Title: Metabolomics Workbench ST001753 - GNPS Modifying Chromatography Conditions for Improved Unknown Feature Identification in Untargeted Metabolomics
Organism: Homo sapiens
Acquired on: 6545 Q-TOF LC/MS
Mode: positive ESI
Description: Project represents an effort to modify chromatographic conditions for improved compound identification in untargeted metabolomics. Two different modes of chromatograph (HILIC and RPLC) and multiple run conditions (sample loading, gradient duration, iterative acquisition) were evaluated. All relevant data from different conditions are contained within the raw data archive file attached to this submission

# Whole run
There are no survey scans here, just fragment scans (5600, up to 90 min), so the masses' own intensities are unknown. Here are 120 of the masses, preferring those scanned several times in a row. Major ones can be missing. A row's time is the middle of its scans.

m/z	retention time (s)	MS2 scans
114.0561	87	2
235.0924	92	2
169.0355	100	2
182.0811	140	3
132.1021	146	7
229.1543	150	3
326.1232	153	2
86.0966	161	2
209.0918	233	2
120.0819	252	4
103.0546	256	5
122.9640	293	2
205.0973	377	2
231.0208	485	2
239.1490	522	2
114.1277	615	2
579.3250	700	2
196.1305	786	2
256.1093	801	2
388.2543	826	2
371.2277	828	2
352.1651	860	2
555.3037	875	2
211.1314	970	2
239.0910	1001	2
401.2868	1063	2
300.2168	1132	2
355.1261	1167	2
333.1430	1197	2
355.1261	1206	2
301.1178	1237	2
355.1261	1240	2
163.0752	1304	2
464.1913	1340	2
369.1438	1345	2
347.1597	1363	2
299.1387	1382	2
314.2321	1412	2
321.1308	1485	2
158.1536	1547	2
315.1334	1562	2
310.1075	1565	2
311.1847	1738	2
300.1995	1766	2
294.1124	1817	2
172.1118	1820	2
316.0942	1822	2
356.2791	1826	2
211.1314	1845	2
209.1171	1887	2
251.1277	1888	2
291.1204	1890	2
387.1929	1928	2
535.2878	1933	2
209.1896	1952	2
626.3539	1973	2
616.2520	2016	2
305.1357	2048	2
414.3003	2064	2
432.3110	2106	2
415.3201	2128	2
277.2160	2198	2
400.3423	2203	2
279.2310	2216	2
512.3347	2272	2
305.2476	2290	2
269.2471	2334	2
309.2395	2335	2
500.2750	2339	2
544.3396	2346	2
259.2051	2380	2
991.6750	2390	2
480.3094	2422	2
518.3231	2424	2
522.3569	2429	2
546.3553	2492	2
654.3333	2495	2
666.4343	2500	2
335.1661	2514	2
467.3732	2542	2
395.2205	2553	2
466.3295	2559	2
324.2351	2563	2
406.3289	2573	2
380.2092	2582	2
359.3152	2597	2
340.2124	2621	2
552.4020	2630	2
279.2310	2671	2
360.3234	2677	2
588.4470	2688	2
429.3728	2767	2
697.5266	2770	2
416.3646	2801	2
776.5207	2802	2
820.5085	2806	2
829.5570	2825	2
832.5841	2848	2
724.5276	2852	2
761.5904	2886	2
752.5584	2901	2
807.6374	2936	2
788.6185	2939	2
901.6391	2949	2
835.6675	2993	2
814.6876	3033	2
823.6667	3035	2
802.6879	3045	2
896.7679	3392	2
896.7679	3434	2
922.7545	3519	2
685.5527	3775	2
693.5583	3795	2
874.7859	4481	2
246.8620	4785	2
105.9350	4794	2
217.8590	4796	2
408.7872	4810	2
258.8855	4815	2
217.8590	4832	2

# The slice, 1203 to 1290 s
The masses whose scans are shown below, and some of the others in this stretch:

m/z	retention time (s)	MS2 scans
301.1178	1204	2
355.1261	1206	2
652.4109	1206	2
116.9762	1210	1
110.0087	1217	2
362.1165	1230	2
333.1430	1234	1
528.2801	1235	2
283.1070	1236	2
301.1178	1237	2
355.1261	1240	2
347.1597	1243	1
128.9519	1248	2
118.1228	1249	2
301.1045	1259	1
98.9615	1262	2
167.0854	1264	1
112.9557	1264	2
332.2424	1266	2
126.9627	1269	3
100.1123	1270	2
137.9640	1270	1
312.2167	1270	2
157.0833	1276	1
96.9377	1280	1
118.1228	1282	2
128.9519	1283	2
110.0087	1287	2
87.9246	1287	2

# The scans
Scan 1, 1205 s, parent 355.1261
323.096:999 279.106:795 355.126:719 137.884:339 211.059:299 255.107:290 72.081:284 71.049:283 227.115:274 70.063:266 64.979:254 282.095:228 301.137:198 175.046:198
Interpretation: Fragments with one fitting formula: 72.081 C4H10N+. No formula scored well. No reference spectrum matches.

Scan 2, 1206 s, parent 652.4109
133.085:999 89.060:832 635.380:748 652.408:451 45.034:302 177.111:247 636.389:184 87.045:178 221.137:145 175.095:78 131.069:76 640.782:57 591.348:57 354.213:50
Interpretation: [M+NH4]+ of C28H58O15, probably HO-PEG14-OH, OCCOCCOCCOCCOCCOCCOCCOCCOCCOCCOCCOCCOCCOCCO. (p = 0.83). Class: Organooxygen compounds.
Possible structures for C28H58O15 [M+NH4]+ (probability): HO-PEG14-OH, OCCOCCOCCOCCOCCOCCOCCOCCOCCOCCOCCOCCOCCOCCO 0.83 | something else 0.17

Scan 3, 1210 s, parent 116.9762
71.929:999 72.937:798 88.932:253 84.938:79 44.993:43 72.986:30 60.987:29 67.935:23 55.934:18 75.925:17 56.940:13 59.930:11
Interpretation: Reads as inorganic or metal-containing ion. (p = 0.80)

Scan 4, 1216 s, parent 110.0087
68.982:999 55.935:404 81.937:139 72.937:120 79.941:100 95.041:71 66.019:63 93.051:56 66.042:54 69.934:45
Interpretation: Reads as inorganic or metal-containing ion. (p = 0.80)

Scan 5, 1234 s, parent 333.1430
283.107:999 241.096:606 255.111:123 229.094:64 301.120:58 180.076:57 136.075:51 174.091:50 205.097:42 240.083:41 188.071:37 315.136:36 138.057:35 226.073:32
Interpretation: Likely formula C17H20N2O5 ([M+H]+, ion C17H21N2O5+). (p = 0.92)

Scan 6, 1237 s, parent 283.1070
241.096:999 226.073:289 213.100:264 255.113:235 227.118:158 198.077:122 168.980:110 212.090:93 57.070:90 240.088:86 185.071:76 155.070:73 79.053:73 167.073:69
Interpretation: The ion is C16H15N2O3+. (p = 0.99)

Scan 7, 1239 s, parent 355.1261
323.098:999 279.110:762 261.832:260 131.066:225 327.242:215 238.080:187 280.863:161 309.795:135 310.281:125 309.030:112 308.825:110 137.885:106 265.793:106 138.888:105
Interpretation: Mass differences fit CH4O to 323.098. Likely formula C17H20N2O5 ([M+Na]+, ion C17H20N2NaO5+). Another ion of the same compound would help confirm this. (p = 0.89)

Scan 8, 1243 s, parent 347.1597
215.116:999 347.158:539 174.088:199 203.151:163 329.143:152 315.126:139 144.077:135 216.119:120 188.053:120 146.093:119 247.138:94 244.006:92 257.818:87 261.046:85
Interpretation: Mass differences fit C5H8O4 to 215.116. Likely formula C18H22N2O5 ([M+H]+, ion C18H23N2O5+). A better scan would help confirm this. (p = 0.84)

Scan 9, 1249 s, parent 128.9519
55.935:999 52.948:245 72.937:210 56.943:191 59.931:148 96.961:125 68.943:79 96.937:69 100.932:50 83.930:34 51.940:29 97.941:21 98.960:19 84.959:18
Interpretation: Reads as inorganic or metal-containing ion. (p = 0.80)

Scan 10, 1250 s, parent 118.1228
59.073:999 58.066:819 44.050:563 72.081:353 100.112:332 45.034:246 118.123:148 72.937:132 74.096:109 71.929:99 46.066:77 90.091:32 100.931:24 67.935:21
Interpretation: Mass differences fit H2O to 100.112, C2H6O to 72.081. [M+H]+ of C6H15NO, probably N,N-Diethylethanolamine, CCN(CC)CCO. (p = 0.80).
Possible structures for C6H15NO [M+H]+ (probability): N,N-Diethylethanolamine, CCN(CC)CCO 0.80 | something else 0.20

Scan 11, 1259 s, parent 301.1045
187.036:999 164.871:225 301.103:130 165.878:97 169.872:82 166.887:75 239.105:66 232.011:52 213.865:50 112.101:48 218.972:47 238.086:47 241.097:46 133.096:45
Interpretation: Tentative composition C15H18NaO5+. (p = 0.54)

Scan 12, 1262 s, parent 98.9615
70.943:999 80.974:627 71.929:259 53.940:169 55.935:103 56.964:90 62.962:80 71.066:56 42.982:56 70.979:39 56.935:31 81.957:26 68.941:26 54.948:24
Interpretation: Reads as inorganic or metal-containing ion. (p = 0.80)

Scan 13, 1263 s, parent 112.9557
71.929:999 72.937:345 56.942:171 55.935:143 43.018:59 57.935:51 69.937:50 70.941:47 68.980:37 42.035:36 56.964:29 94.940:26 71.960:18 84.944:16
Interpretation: Reads as inorganic or metal-containing ion. (p = 0.80)

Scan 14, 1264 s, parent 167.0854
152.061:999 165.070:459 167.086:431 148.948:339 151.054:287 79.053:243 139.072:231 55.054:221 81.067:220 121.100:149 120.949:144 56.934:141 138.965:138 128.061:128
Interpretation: Tentative composition C13H11+.

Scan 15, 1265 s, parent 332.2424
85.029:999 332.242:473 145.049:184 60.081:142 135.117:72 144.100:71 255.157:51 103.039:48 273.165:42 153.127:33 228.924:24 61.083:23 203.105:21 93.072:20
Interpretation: [M+H]+ of CAR 10:0;O, C17H33NO5 (rule-based lipid annotation).

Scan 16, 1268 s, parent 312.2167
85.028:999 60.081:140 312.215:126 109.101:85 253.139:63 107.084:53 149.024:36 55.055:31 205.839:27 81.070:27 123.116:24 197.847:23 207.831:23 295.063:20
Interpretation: Tentative composition C17H30NO4+. (p = 0.63)

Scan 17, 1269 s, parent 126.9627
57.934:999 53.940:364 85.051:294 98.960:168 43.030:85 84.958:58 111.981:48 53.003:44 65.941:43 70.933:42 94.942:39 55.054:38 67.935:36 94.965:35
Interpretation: Reads as inorganic or metal-containing ion. (p = 0.80)

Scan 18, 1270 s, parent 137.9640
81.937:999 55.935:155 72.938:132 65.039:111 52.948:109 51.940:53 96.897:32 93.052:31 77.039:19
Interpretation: Reads as inorganic or metal-containing ion. (p = 0.80)

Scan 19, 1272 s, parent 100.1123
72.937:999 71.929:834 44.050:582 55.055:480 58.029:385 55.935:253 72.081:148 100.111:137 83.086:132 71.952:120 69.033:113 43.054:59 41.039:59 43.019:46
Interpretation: Mass differences fit NH3 to 83.086, C2H4 to 72.081, C2H7N to 55.055, C4H8 to 44.050. Likely formula C6H13N ([M+H]+, ion C6H14N+). Some main peaks are unassigned, so the spectrum may be mixed.

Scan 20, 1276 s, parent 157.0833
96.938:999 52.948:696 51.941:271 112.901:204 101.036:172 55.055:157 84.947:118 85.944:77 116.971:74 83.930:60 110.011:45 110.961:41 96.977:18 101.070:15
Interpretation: Reads as inorganic or metal-containing ion. (p = 0.80)

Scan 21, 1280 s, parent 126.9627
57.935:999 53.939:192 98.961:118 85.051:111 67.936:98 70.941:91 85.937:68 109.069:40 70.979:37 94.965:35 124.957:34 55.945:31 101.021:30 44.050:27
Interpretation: Reads as inorganic or metal-containing ion. (p = 0.80)

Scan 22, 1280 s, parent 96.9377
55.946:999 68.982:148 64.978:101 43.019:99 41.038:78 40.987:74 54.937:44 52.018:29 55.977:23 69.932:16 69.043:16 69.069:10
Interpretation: Reads as inorganic or metal-containing ion. (p = 0.80)

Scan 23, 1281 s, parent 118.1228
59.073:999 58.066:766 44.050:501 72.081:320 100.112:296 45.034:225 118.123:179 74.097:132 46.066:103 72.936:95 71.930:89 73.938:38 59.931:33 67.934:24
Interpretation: Mass differences fit H2O to 100.112, C2H6O to 72.081. [M+H]+ of C6H15NO, probably N,N-Diethylethanolamine, CCN(CC)CCO. (p = 0.80). Class: Organonitrogen compounds.
Possible structures for C6H15NO [M+H]+ (probability): N,N-Diethylethanolamine, CCN(CC)CCO 0.80 | something else 0.20

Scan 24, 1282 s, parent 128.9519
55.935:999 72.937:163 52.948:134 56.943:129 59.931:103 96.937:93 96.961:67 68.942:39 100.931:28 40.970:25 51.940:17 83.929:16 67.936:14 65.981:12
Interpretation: Reads as inorganic or metal-containing ion. (p = 0.80)

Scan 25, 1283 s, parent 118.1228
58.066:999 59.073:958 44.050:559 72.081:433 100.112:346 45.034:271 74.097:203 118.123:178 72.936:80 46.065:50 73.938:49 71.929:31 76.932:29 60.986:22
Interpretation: Formula C6H15NO, ion [M+H]+. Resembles N,N-Diethylethanolamine (CCN(CC)CCO) but not peak for peak; possibly an isomer.

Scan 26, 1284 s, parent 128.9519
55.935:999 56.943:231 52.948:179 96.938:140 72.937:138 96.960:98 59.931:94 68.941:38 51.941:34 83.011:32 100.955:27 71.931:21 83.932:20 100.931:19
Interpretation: Reads as inorganic or metal-containing ion. (p = 0.80)

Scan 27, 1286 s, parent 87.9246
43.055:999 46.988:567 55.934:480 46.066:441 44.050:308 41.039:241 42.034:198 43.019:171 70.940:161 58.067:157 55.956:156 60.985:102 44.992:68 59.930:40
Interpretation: No formula scored well. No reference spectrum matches.

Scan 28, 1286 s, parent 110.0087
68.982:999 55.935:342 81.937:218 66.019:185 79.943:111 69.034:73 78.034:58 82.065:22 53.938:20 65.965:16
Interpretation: Reads as inorganic or metal-containing ion. (p = 0.80)

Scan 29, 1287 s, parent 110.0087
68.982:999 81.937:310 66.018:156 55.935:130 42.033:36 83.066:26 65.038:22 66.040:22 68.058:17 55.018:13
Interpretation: Reads as inorganic or metal-containing ion. (p = 0.80)

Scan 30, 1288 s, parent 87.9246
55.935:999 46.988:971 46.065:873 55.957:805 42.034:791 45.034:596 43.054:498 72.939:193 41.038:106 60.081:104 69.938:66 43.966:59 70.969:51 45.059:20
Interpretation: No formula scored well. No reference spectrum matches.

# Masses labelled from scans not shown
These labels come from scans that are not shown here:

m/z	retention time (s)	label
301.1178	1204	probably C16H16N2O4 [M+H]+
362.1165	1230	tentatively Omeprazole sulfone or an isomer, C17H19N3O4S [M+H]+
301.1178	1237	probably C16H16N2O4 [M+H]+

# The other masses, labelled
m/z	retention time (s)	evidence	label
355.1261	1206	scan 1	unassigned
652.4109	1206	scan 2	likely HO-PEG14-OH, C28H58O15 [M+NH4]+, usually a lab contaminant
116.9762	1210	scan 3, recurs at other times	probably an inorganic or metal-containing ion (perhaps background, or a peak's tail)
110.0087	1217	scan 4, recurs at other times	probably an inorganic or metal-containing ion (perhaps background, or a peak's tail)
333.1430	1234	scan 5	probably C17H20N2O5 [M+H]+
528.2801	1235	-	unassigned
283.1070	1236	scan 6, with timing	probably [M+H-H2O]+ of the molecule that gives 301.1178 (C16H16N2O4)
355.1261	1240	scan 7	probably C17H20N2O5 [M+Na]+
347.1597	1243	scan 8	probably C18H22N2O5 [M+H]+
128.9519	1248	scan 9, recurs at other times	probably an inorganic or metal-containing ion (perhaps background, or a peak's tail)
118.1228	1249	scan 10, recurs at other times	likely N,N-Diethylethanolamine, C6H15NO [M+H]+, usually a lab contaminant (perhaps background, or a peak's tail)
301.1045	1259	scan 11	tentatively C15H18NaO5+
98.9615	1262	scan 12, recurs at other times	probably an inorganic or metal-containing ion (perhaps background, or a peak's tail)
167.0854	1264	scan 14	tentatively C13H11+
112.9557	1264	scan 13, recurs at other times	probably an inorganic or metal-containing ion (perhaps background, or a peak's tail)
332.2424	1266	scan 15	CAR 10:0;O, C17H33NO5 [M+H]+
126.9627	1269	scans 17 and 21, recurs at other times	probably an inorganic or metal-containing ion (perhaps background, or a peak's tail)
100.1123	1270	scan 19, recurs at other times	probably C6H13N [M+H]+ (the spectrum may be mixed) (perhaps background, or a peak's tail)
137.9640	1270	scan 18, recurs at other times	probably an inorganic or metal-containing ion (perhaps background, or a peak's tail)
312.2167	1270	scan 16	tentatively C17H30NO4+
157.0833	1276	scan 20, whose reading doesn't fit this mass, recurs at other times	unassigned (perhaps background, or a peak's tail)
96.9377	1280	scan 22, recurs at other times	probably an inorganic or metal-containing ion (perhaps background, or a peak's tail)
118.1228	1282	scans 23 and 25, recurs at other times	likely N,N-Diethylethanolamine, C6H15NO [M+H]+, usually a lab contaminant (perhaps background, or a peak's tail)
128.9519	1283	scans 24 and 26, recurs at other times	probably an inorganic or metal-containing ion (perhaps background, or a peak's tail)
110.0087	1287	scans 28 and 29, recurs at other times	probably an inorganic or metal-containing ion (perhaps background, or a peak's tail)
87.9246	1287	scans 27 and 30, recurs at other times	unassigned (perhaps background, or a peak's tail)

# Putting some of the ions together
- At 1237 s, 2 masses probably come from one molecule, C16H16N2O4: 301.1178 [M+H]+ and 283.1070 [M+H-H2O]+.